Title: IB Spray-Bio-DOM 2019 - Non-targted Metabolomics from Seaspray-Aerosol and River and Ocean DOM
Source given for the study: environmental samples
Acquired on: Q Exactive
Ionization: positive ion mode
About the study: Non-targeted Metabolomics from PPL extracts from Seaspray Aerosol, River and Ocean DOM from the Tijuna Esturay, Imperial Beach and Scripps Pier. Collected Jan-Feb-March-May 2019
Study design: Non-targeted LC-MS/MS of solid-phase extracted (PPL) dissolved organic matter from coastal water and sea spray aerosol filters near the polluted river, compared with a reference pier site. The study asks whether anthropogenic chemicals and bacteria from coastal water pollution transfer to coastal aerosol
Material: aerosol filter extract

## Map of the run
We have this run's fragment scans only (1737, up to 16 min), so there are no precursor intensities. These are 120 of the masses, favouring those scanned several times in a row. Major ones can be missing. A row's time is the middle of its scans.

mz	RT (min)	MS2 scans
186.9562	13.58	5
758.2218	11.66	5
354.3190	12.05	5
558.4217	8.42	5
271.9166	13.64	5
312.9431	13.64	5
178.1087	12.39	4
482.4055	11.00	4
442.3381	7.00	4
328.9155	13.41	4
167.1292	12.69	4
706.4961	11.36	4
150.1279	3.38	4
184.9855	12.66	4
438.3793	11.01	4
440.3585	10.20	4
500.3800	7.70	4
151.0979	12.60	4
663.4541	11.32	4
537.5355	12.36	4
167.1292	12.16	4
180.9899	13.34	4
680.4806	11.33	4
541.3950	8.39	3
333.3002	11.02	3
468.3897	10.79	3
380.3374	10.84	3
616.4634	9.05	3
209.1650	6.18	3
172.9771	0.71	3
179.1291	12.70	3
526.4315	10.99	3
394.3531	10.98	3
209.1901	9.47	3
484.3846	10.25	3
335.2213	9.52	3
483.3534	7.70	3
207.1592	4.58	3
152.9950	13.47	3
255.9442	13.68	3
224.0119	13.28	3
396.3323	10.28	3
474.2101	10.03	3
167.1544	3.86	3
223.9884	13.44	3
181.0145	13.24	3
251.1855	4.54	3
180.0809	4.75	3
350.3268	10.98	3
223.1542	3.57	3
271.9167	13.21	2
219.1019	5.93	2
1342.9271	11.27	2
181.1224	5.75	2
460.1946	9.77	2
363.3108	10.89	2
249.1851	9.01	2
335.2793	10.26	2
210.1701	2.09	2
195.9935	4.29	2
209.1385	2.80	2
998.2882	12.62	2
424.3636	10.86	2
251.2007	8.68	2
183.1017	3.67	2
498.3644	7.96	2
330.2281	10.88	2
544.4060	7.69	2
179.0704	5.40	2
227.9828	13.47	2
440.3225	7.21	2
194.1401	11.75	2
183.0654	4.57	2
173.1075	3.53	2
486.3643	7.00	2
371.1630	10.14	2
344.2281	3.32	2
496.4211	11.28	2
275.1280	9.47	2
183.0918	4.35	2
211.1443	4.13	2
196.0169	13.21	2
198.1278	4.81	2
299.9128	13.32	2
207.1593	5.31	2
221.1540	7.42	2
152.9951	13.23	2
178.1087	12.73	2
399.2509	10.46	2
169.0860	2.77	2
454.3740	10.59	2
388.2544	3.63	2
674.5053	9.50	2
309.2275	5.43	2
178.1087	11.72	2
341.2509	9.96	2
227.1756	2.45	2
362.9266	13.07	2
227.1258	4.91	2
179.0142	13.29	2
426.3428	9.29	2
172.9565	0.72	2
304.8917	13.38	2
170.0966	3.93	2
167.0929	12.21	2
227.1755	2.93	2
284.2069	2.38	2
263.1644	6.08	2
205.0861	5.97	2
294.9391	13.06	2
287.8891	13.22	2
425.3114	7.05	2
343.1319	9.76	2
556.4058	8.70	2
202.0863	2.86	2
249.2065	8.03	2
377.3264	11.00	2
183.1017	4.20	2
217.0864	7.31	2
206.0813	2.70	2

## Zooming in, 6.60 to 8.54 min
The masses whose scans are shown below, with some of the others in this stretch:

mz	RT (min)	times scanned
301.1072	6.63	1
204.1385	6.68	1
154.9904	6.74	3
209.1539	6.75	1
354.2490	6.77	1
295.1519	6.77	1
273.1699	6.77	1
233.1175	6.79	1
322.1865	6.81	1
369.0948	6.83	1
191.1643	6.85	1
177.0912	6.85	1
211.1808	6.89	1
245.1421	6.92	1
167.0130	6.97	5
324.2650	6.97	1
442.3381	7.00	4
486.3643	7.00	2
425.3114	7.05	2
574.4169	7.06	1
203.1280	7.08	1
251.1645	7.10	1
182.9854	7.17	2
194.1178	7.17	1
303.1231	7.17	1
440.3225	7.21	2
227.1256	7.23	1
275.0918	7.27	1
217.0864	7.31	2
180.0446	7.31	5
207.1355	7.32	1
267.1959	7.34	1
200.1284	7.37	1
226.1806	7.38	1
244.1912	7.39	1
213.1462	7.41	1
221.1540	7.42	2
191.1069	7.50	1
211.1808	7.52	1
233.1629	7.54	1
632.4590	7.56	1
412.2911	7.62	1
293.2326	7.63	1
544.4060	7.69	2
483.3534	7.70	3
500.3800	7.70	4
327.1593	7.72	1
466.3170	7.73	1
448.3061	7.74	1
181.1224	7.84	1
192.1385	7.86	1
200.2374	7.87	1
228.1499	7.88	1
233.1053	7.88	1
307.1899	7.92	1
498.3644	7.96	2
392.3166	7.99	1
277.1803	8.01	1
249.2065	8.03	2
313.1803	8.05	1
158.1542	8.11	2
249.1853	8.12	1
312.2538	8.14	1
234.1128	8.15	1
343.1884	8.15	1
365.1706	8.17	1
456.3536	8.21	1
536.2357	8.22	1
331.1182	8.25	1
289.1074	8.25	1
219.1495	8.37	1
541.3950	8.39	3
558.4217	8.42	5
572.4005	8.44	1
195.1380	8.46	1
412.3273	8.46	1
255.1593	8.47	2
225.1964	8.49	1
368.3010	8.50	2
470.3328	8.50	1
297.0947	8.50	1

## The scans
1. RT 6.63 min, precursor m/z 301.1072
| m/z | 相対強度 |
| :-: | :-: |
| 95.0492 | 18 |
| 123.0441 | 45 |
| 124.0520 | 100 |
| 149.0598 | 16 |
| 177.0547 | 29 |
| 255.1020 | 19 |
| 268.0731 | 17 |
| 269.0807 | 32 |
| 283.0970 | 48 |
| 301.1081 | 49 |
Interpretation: C17H17O5+; most likely C17H16O5 as [M+H]+. No structure assigned.
Chance of each structure for C17H16O5 [M+H]+:
  42% COc1cc(C=C(C=O)Oc2ccccc2OC)ccc1O
  3% 2,3-bis(4-hydroxy-3-methoxyphenyl)prop-2-enal, COc1cc(C=C(C=O)c2ccc(O)c(OC)c2)ccc1O
  55% none of these
Assigned peaks:
  301.1081 precursor
  283.0970 C17H15O4+ (loss of H2O)
  269.0807 C16H13O4+ (loss of CH4O)
  268.0731 C16H12O4+•
  255.1020 C16H15O3+ (loss of CH2O2)
  177.0547 C10H9O3+
  149.0598 C9H9O2+
  124.0520 C7H8O2+•
  123.0441 C7H7O2+
  95.0492 C6H7O+

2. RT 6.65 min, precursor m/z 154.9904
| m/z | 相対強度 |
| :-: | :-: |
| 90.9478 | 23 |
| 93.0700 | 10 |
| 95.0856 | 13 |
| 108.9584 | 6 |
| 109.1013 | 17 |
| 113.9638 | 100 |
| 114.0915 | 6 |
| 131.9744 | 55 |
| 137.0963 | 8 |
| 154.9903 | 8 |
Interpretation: Probably not a sample metabolite as such: iron adduct ion, FeC4H7N2O+.

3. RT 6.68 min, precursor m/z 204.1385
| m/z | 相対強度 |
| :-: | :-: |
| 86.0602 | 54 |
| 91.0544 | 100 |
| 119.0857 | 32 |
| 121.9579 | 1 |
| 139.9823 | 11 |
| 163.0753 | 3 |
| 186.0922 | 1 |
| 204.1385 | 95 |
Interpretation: Composition C13H18NO+; not identified further.
Chance of each structure for C13H19NO2 [M+H-H2O]+:
  11% 4-(1-phenylpropan-2-ylamino)butanoic acid, CC(Cc1ccccc1)NCCCC(=O)O (in silico)
  89% none of these
Assigned peaks:
  204.1385 precursor
  119.0857 C9H11+ (loss of C4H7NO)
  91.0544 C7H7+
  86.0602 C4H8NO+

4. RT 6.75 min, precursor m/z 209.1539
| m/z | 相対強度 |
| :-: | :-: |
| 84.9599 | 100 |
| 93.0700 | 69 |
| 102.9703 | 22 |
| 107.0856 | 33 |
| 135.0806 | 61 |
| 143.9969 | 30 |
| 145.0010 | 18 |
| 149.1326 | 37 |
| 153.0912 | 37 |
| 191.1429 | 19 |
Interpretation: Composition C13H21O2+; not identified further.
Chance of each structure for C13H20O2 [M+H]+:
  7% CC(=O)C=CC12OC1(C)CCCC2(C)C
  5% 6-butoxy-8-methylbicyclo[4.2.0]oct-2-en-7-one, CCCCOC12CCC=CC1C(C)C2=O
  88% none of these
Assigned peaks:
  191.1429 C13H19O+ (loss of H2O)
  153.0912 C9H13O2+ (loss of C4H8)
  149.1326 C11H17+ (loss of C2H4O2)
  135.0806 C9H11O+ (loss of C4H10O)
  107.0856 C8H11+
  93.0700 C7H9+

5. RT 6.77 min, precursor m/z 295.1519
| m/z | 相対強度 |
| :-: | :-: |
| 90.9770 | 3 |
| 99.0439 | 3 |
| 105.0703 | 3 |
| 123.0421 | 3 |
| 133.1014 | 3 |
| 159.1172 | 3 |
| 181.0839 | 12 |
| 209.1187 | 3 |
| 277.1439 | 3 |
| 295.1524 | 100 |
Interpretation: Composition C14H24NaO5+; not identified further. This ion alone may not settle the call.
Assigned peaks:
  295.1524 precursor
  181.0839 C8H14NaO3+
  159.1172 C12H15+
  133.1014 C10H13+
  123.0421 C5H8NaO2+
  105.0703 C8H9+
  99.0439 C5H7O2+

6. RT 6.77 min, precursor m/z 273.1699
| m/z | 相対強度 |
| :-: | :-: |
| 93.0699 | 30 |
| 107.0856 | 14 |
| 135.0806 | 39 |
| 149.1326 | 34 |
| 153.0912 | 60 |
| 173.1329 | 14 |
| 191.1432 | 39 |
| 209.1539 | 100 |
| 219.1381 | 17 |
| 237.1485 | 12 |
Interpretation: C14H25O5+; most likely C14H24O5 as [M+H]+. No structure assigned.
Assigned peaks:
  237.1485 C14H21O3+ (loss of 2 H2O)
  219.1381 C14H19O2+ (loss of 3 H2O)
  209.1539 C13H21O2+ (loss of CH2O2 + H2O)
  191.1432 C13H19O+
  173.1329 C13H17+
  153.0912 C9H13O2+
  149.1326 C11H17+
  135.0806 C9H11O+
  107.0856 C8H11+
  93.0699 C7H9+

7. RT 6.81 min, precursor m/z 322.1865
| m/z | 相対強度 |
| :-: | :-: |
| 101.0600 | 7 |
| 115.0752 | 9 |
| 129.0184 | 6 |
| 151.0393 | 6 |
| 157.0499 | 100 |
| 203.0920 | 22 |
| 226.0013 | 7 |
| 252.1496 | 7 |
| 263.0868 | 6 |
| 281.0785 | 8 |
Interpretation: Tentative composition C14H28NO7+.
Assigned peaks:
  203.0920 C9H15O5+
  157.0499 C7H9O4+
  151.0393 C8H7O3+
  129.0184 C5H5O4+
  115.0752 C6H11O2+
  101.0600 C5H9O2+

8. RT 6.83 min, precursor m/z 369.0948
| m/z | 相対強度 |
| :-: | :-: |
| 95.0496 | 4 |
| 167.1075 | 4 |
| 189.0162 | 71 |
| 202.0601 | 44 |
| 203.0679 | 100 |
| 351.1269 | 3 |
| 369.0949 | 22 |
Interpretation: Tentative composition C18H18NaO7+.
Chance of each structure for C18H18O7 [M+Na]+:
  20% COc1cc(C2Oc3cc(C=O)cc(OC)c3OC2CO)ccc1O
  80% none of these
Assigned peaks:
  369.0949 precursor
  203.0679 C10H12NaO3+
  202.0601 C10H11NaO3+•
  189.0162 C8H6NaO4+

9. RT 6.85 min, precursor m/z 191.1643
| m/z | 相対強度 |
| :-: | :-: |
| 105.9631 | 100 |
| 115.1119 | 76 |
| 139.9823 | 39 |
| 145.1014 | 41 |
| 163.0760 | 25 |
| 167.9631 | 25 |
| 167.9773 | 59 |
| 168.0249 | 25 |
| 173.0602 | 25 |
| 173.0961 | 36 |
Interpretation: Tentative composition C10H23O3+.

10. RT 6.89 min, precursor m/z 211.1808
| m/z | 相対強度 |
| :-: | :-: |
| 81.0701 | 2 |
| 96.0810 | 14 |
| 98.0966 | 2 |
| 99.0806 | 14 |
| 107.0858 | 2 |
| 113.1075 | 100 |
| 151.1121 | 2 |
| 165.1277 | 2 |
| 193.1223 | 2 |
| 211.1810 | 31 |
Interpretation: Composition C12H23N2O+; not identified further.
Assigned peaks:
  211.1810 precursor
  113.1075 C6H13N2+ (loss of C6H10O)
  99.0806 C6H11O+
  96.0810 C6H10N+

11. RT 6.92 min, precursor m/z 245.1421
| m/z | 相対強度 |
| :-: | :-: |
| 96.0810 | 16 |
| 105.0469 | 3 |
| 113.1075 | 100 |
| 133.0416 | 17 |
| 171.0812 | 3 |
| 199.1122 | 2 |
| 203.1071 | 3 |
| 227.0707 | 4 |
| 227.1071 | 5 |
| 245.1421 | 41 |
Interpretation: Small ions: 113.1075 C6H13N2+, 96.0810 C6H10N+. Formula: undetermined. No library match.

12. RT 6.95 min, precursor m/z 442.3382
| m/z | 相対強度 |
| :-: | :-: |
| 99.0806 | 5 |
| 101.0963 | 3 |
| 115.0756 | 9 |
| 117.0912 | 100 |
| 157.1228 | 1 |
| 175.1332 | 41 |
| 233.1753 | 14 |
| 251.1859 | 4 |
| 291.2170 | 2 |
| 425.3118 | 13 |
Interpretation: Tentatively PPG (7), CC(O)COC(C)COC(C)COC(C)COC(C)COC(C)COC(C)CO (C21H44O8, [M+NH4]+). Class: Organooxygen compounds.
Chance of each structure for C21H44O8 [M+NH4]+:
  67% PPG (7), CC(O)COC(C)COC(C)COC(C)COC(C)COC(C)COC(C)CO
  4% CC(O)COCC(C)OCC(C)OCC(C)OCC(C)OCC(C)OCC(C)O
  29% none of these
Assigned peaks:
  425.3118 C21H45O8+ (loss of NH3)
  251.1859 C12H27O5+
  233.1753 C12H25O4+
  175.1332 C9H19O3+
  117.0912 C6H13O2+
  115.0756 C6H11O2+
  99.0806 C6H11O+

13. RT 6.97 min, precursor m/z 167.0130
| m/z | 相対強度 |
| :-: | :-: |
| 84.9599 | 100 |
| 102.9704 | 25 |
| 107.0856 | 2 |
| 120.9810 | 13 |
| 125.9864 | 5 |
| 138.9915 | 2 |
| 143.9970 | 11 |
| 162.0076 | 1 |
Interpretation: Likely inorganic or metal-containing ion.

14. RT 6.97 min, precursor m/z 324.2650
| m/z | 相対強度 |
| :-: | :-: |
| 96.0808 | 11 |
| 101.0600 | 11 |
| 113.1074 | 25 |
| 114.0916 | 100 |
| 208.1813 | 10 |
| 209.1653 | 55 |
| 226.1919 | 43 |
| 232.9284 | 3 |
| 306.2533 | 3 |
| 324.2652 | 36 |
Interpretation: C18H34N3O2+; most likely C18H33N3O2 as [M+H]+. No structure assigned.
Chance of each structure for C18H33N3O2 [M+H]+:
  10% CCCCCC(=O)NCCCCCC(=O)NCCCCCC#N (in silico)
  90% none of these
Assigned peaks:
  324.2652 precursor
  226.1919 C12H24N3O+ (loss of C6H10O)
  209.1653 C12H21N2O+
  208.1813 C12H22N3+
  114.0916 C6H12NO+
  113.1074 C6H13N2+
  101.0600 C5H9O2+
  96.0808 C6H10N+

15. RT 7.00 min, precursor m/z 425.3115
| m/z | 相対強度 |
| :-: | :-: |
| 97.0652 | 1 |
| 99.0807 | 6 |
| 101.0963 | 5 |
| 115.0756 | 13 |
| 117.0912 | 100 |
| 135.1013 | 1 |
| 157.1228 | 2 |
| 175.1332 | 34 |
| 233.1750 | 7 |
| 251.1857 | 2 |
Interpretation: Elutes with scan 12, and the two masses fit one molecule, C21H44O8, as [M+NH4]+ there and [M+H]+ here. Tentatively PPG (7), CC(O)COC(C)COC(C)COC(C)COC(C)COC(C)COC(C)CO (C21H44O8, [M+H]+). Class: Organooxygen compounds.
Chance of each structure for C21H44O8 [M+H]+:
  57% PPG (7), CC(O)COC(C)COC(C)COC(C)COC(C)COC(C)COC(C)CO
  7% CC(O)COCC(C)OCC(C)OCC(C)OCC(C)OCC(C)OCC(C)O
  6% OCCCOCCCOCCCOCCCOCCCOCCCOCCCO
  30% none of these
Assigned peaks:
  233.1750 C12H25O4+
  175.1332 C9H19O3+
  117.0912 C6H13O2+
  115.0756 C6H11O2+
  101.0963 C6H13O+
  99.0807 C6H11O+

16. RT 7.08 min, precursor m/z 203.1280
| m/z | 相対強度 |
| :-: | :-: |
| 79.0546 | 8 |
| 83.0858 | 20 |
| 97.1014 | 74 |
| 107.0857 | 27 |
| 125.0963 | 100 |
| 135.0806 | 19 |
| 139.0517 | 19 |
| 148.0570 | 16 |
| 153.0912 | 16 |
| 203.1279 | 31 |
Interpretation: [M+H]+ of C10H18O4; a weak lead is COC(=O)CCCCCCCC(=O)O or something close to it.
Chance of each structure for C10H18O4 [M+H]+:
  37% COC(=O)CCCCCCCC(=O)O
  9% Sebacic acid, O=C(O)CCCCCCCCC(=O)O
  54% none of these
Assigned peaks:
  203.1279 precursor
  153.0912 C9H13O2+
  135.0806 C9H11O+
  125.0963 C8H13O+ (loss of C2H6O3)
  107.0857 C8H11+
  97.1014 C7H13+
  83.0858 C6H11+
  79.0546 C6H7+

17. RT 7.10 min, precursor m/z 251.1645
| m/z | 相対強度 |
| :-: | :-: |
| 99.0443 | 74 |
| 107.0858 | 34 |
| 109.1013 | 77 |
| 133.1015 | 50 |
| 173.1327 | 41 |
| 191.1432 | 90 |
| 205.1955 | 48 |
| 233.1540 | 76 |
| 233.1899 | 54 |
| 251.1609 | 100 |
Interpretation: Level 3: related to the [M+H-H2O]+ ion of 5-hydroxyculmorin, CC1(C)C(O)CCC2(C)C3C(O)CC2(C)C(O)C31, with +O -H2 (+13.9793 Da). That gives C15H23O3+. Treat the relationship as a lead only.
Assigned peaks:
  233.1540 C15H21O2+ (loss of H2O)
  191.1432 C13H19O+ (loss of C2H4O2)
  173.1327 C13H17+ (loss of C2H6O3)
  133.1015 C10H13+
  109.1013 C8H13+
  107.0858 C8H11+
  99.0443 C5H7O2+

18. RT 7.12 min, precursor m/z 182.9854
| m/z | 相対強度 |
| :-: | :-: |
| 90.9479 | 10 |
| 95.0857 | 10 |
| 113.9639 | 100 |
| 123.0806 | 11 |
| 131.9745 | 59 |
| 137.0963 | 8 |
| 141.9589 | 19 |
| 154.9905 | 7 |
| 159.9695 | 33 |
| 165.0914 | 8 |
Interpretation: Probably not a sample metabolite as such: iron adduct ion, FeC5H7N2O2+. A better scan would help confirm this.

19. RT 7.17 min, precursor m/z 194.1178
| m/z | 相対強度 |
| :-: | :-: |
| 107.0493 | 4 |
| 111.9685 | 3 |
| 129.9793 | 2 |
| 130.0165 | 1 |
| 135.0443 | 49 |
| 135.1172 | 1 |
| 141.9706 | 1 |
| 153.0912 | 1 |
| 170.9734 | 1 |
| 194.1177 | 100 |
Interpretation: [M]+ of C11H16NO2; a weak lead is (4-carboxyphenyl)methyl-trimethylazanium, C[N+](C)(C)Cc1ccc(C(=O)O)cc1 or something close to it.
Chance of each structure for C11H16NO2 [M]+:
  34% (4-carboxyphenyl)methyl-trimethylazanium, C[N+](C)(C)Cc1ccc(C(=O)O)cc1
  6% (3-carboxyphenyl)methyl-trimethylazanium, C[N+](C)(C)Cc1cccc(C(=O)O)c1
  60% none of these
Assigned peaks:
  194.1177 precursor
  135.0443 C8H7O2+ (loss of C3H9N)
  107.0493 C7H7O+ (loss of C4H9NO)

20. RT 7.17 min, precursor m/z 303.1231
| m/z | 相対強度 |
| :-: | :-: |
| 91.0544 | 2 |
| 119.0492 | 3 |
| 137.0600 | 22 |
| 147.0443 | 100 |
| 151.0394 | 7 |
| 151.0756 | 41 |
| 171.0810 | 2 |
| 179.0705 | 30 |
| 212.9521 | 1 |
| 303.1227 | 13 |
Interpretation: [M+H]+ of C17H18O5; a weak lead is 1,2-bis(4-hydroxy-3-methoxyphenyl)propan-1-one, COc1cc(C(=O)C(C)c2ccc(O)c(OC)c2)ccc1O or something close to it.
Chance of each structure for C17H18O5 [M+H]+:
  35% 1,2-bis(4-hydroxy-3-methoxyphenyl)propan-1-one, COc1cc(C(=O)C(C)c2ccc(O)c(OC)c2)ccc1O
  5% 2-methoxy-5-[1-(6-methoxy-1,3-benzodioxol-5-yl)ethyl]phenol, COc1ccc(C(C)c2cc3c(cc2OC)OCO3)cc1O
  60% none of these
Assigned peaks:
  303.1227 precursor
  179.0705 C10H11O3+
  151.0756 C9H11O2+
  151.0394 C8H7O3+
  147.0443 C9H7O2+
  137.0600 C8H9O2+

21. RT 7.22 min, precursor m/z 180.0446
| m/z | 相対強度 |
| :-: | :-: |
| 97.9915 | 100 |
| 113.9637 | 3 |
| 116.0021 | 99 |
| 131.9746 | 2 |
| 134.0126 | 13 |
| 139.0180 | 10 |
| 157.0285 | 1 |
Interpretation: Probably not a sample metabolite as such: calcium adduct ion, CaC6H10N3O+.

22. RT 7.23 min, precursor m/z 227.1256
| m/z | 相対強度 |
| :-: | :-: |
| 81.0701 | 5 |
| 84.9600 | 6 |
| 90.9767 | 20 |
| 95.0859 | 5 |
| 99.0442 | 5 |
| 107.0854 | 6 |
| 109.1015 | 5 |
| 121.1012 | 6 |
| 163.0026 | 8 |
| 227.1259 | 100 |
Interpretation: C10H20NaO4+; most likely C10H20O4 as [M+Na]+. No structure assigned. A better scan would help confirm this.
Assigned peaks:
  227.1259 precursor
  121.1012 C9H13+
  109.1015 C8H13+
  107.0854 C8H11+
  99.0442 C5H7O2+
  95.0859 C7H11+
  81.0701 C6H9+

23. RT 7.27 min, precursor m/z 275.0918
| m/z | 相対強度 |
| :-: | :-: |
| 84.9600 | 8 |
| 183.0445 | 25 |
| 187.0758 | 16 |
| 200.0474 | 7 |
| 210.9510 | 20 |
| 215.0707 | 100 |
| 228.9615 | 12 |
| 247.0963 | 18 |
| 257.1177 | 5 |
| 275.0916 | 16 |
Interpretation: C15H15O5+; most likely C15H14O5 as [M+H]+. No structure assigned.
Chance of each structure for C15H14O5 [M+H]+:
  10% COc1cc(-c2cc(C=O)cc(OC)c2O)ccc1O
  90% none of these
Assigned peaks:
  275.0916 precursor
  247.0963 C14H15O4+ (loss of CO)
  215.0707 C13H11O3+ (loss of C2H4O2)
  187.0758 C12H11O2+ (loss of C3H4O3)
  183.0445 C12H7O2+ (loss of C3H8O3)

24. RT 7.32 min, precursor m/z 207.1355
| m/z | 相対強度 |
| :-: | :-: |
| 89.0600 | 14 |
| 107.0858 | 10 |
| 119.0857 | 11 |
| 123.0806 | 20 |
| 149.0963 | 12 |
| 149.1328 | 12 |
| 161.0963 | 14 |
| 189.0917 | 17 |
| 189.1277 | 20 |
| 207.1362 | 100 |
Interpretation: Composition C11H20NaO2+; not identified further. This ion alone may not settle the call.
Assigned peaks:
  207.1362 precursor
  149.1328 C11H17+
  123.0806 C8H11O+
  119.0857 C9H11+
  107.0858 C8H11+

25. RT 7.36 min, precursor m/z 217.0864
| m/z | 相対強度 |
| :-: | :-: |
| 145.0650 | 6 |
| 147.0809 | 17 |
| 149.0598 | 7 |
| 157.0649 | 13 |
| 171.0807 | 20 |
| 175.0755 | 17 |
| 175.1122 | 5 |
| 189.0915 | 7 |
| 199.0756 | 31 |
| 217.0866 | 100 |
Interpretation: Composition C13H13O3+; not identified further.
Assigned peaks:
  217.0866 precursor
  199.0756 C13H11O2+ (loss of H2O)
  189.0915 C12H13O2+ (loss of CO)
  175.0755 C11H11O2+ (loss of C2H2O)
  171.0807 C12H11O+ (loss of CH2O2)
  157.0649 C11H9O+ (loss of C2H4O2)
  149.0598 C9H9O2+ (loss of C4H4O)
  147.0809 C10H11O+ (loss of C3H2O2)
  145.0650 C10H9O+ (loss of C3H4O2)

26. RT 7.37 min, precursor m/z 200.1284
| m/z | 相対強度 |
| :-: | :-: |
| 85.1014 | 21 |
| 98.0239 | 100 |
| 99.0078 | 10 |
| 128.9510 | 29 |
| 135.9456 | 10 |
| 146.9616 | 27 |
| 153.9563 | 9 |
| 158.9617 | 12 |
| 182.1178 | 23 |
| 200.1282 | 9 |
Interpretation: Tentative composition C10H18NO3+. The call may need more than this one scan.
Chance of each structure for C10H17NO3 [M+H]+:
  10% 4-(hexylamino)-4-oxobut-2-enoic acid, CCCCCCNC(=O)C=CC(=O)O
  90% none of these
Assigned peaks:
  200.1282 precursor
  182.1178 C10H16NO2+ (loss of H2O)
  99.0078 C4H3O3+
  98.0239 C4H4NO2+
  85.1014 C6H13+

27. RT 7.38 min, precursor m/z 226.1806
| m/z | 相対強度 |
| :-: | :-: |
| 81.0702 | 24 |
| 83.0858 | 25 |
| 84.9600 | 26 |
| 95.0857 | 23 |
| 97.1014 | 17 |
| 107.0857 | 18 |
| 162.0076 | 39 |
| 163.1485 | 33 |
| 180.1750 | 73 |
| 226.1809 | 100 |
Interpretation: Tentative composition C13H24NO2+.
Assigned peaks:
  226.1809 precursor
  180.1750 C12H22N+ (loss of CH2O2)
  163.1485 C12H19+ (loss of CH5NO2)
  107.0857 C8H11+
  97.1014 C7H13+
  95.0857 C7H11+
  83.0858 C6H11+
  81.0702 C6H9+

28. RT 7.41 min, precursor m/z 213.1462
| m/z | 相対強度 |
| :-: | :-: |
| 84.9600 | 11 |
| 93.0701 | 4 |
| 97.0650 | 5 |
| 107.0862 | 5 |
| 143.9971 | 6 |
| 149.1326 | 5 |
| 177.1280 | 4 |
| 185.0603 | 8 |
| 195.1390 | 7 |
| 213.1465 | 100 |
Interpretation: Composition C10H22NaO3+; not identified further. This ion alone may not settle the call.

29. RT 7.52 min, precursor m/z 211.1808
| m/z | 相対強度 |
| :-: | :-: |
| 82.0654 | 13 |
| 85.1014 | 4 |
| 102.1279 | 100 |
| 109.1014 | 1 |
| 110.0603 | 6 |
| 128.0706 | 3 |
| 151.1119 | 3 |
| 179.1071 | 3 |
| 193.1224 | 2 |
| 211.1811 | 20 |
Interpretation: C12H23N2O+; most likely C12H22N2O as [M+H]+. No structure assigned.
Chance of each structure for C12H22N2O [M+H]+:
  20% CCCCCCNC(=O)CCCCC#N (in silico)
  80% none of these
Assigned peaks:
  211.1811 precursor
  110.0603 C6H8NO+
  102.1279 C6H16N+
  85.1014 C6H13+
  82.0654 C5H8N+

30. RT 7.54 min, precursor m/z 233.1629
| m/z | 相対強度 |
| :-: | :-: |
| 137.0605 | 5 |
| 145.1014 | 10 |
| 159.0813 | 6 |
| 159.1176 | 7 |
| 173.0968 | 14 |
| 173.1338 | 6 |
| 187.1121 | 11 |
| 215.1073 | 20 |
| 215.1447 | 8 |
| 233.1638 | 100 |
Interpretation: Elutes with scan 29, and together they fit one molecule, C12H22N2O, as [M+H]+ there and [M+Na]+ here. The ion is then C12H22N2NaO+.

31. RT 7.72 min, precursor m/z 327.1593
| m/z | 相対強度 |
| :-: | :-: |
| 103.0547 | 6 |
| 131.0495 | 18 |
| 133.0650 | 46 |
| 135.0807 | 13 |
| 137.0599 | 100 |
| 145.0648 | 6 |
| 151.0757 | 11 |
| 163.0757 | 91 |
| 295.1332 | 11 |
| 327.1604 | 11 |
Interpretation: Composition C20H23O4+; not identified further.
Assigned peaks:
  327.1604 precursor
  295.1332 C19H19O3+ (loss of CH4O)
  163.0757 C10H11O2+
  151.0757 C9H11O2+
  145.0648 C10H9O+
  137.0599 C8H9O2+
  135.0807 C9H11O+
  133.0650 C9H9O+
  131.0495 C9H7O+
  103.0547 C8H7+

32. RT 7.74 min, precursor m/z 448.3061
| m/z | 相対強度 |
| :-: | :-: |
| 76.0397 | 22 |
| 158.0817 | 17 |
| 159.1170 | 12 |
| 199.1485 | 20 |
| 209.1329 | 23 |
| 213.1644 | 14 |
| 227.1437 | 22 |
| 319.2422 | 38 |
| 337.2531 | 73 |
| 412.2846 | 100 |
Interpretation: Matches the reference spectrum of glycocholic acid. Formula C26H43NO6, ion [M+H-H2O]+, structure CC(CCC(O)=NCC(=O)O)C1CCC2C3C(O)CC4CC(O)CCC4(C)C3CC(O)C12C. (Lipids and lipid-like molecules / Steroids and steroid derivatives).
Assigned peaks:
  412.2846 C26H38NO3+ (loss of 2 H2O)
  337.2531 C24H33O+
  319.2422 C24H31+
  227.1437 C16H19O+
  213.1644 C16H21+
  209.1329 C16H17+
  199.1485 C15H19+
  159.1170 C12H15+
  158.0817 C7H12NO3+
  76.0397 C2H6NO2+

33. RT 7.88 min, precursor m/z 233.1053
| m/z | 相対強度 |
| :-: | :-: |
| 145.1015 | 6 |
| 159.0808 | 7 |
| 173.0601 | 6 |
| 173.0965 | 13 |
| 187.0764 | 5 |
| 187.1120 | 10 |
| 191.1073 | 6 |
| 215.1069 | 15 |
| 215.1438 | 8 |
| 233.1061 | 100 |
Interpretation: Formula: undetermined. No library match.

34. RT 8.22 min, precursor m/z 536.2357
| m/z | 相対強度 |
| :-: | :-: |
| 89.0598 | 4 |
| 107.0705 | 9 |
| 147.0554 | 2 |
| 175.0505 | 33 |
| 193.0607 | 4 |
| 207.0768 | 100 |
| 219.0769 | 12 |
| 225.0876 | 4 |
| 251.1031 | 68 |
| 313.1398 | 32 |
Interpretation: Small ions: 107.0705 C4H11O3+. Formula: undetermined. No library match.

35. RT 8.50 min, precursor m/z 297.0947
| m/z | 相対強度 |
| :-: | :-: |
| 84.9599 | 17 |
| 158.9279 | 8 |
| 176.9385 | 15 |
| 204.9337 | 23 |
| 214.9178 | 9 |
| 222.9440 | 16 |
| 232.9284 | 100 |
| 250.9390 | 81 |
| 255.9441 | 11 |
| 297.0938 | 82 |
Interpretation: Likely inorganic or metal-containing ion.

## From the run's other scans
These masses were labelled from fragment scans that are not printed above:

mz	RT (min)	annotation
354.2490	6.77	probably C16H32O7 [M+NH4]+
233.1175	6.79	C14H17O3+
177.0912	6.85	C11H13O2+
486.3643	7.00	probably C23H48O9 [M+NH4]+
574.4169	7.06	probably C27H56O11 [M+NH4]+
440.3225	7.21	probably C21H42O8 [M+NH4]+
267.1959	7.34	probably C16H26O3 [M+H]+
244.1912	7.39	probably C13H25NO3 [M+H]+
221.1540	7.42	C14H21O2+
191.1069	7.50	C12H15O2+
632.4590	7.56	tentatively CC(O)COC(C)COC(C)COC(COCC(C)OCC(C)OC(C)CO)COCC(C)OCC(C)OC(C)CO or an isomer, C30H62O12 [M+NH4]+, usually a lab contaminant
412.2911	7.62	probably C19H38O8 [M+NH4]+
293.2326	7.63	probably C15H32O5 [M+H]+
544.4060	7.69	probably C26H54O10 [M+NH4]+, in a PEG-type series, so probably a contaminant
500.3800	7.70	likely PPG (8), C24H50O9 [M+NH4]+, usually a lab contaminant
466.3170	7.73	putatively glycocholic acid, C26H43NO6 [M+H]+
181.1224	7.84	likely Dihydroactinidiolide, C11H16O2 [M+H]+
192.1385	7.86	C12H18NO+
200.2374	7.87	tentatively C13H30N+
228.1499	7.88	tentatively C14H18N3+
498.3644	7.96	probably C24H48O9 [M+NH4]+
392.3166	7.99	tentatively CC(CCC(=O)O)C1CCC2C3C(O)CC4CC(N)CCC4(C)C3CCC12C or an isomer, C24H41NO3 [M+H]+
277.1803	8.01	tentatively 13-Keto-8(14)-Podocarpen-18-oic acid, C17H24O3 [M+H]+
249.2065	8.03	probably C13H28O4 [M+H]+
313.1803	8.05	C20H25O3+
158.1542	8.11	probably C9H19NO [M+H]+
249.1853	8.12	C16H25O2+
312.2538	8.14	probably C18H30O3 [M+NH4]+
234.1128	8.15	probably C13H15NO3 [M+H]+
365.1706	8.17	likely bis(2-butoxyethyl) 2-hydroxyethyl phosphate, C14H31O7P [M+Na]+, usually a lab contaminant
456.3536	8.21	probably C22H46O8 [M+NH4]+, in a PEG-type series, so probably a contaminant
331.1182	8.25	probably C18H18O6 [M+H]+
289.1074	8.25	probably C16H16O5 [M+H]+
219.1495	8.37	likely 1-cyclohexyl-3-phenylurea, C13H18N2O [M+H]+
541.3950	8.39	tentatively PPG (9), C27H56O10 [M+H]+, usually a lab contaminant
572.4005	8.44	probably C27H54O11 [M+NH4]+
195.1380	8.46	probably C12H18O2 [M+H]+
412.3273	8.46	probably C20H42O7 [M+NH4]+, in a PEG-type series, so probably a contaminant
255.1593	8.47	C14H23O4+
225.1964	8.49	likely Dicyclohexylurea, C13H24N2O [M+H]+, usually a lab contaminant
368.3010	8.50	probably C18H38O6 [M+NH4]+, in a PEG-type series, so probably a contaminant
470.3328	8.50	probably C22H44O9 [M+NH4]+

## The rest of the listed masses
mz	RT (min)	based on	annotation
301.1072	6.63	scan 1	probably C17H16O5 [M+H]+
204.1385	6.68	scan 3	C13H18NO+
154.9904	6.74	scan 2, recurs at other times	probably an iron adduct ion (perhaps background, or a peak's tail)
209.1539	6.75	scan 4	C13H21O2+
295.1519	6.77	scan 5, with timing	probably [M+Na]+ of the molecule that gives 273.1699 (C14H24O5)
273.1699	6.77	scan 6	probably C14H24O5 [M+H]+
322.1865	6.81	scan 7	tentatively C14H28NO7+
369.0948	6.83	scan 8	tentatively C18H18NaO7+
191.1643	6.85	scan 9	tentatively C10H23O3+
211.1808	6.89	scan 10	C12H23N2O+
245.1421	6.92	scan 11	unknown
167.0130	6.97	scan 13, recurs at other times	probably an inorganic or metal-containing ion (perhaps background, or a peak's tail)
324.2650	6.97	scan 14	probably C18H33N3O2 [M+H]+
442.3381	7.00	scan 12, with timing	probably [M+NH4]+ of the molecule that gives 425.3114 (tentatively PPG (7)), usually a lab contaminant
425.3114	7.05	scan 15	tentatively PPG (7), C21H44O8 [M+H]+, usually a lab contaminant
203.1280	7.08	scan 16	tentatively COC(=O)CCCCCCCC(=O)O or an isomer, C10H18O4 [M+H]+
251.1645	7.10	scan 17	C15H23O3+
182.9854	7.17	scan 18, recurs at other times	probably an iron adduct ion (perhaps background, or a peak's tail)
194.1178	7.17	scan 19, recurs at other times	tentatively (4-carboxyphenyl)methyl-trimethylazanium or an isomer, C11H16NO2 [M]+, usually a lab contaminant (perhaps background, or a peak's tail)
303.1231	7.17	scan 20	tentatively 1,2-bis(4-hydroxy-3-methoxyphenyl)propan-1-one or an isomer, C17H18O5 [M+H]+
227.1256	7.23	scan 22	probably C10H20O4 [M+Na]+
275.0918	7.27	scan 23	probably C15H14O5 [M+H]+
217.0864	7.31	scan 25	C13H13O3+
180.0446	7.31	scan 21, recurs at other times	probably a calcium adduct ion (perhaps background, or a peak's tail)
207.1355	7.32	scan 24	probably C11H20NaO2+
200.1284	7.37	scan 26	tentatively C10H18NO3+
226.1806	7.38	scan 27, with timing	probably [M+H-H2O]+ of the molecule that gives 244.1912 (C13H25NO3)
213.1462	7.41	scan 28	probably C10H22NaO3+
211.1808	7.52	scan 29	probably C12H22N2O [M+H]+
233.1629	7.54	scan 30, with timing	probably [M+Na]+ of the molecule that gives 211.1808 (C12H22N2O)
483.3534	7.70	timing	probably [M+H]+ of the molecule that gives 500.3800 (likely PPG (8)), usually a lab contaminant
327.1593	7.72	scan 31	C20H23O4+
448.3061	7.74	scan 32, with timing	probably [M+H-H2O]+ of the molecule that gives 466.3170 (putatively glycocholic acid)
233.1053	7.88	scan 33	unknown
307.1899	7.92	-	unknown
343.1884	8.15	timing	probably [M+H]+ of the molecule that gives 365.1706 (likely bis(2-butoxyethyl) 2-hydroxyethyl phosphate), usually a lab contaminant
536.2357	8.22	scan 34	unknown
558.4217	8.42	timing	probably [M+NH4]+ of the molecule that gives 541.3950 (tentatively PPG (9)), usually a lab contaminant
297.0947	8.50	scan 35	probably an inorganic or metal-containing ion

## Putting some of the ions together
- At 6.77 min, 2 masses probably come from one molecule, C14H24O5: 273.1699 [M+H]+ and 295.1519 [M+Na]+.
- At 7.05 min, 2 masses probably come from one molecule, tentatively PPG (7) (C21H44O8), usually a lab contaminant: 425.3114 [M+H]+ and 442.3381 [M+NH4]+.
- At 7.39 min, 2 masses probably come from one molecule, C13H25NO3: 244.1912 [M+H]+ and 226.1806 [M+H-H2O]+.
- At 7.52 min, 2 masses probably come from one molecule, C12H22N2O: 211.1808 [M+H]+ and 233.1629 [M+Na]+.
- At 7.70 min, 2 masses probably come from one molecule, likely PPG (8) (C24H50O9), usually a lab contaminant: 500.3800 [M+NH4]+ and 483.3534 [M+H]+.
- At 7.73 min, 2 masses probably come from one molecule, putatively glycocholic acid (C26H43NO6): 466.3170 [M+H]+ and 448.3061 [M+H-H2O]+.
- At 8.17 min, 2 masses probably come from one molecule, likely bis(2-butoxyethyl) 2-hydroxyethyl phosphate (C14H31O7P), usually a lab contaminant: 365.1706 [M+Na]+ and 343.1884 [M+H]+.
- At 8.39 min, 2 masses probably come from one molecule, tentatively PPG (9) (C27H56O10), usually a lab contaminant: 541.3950 [M+H]+ and 558.4217 [M+NH4]+.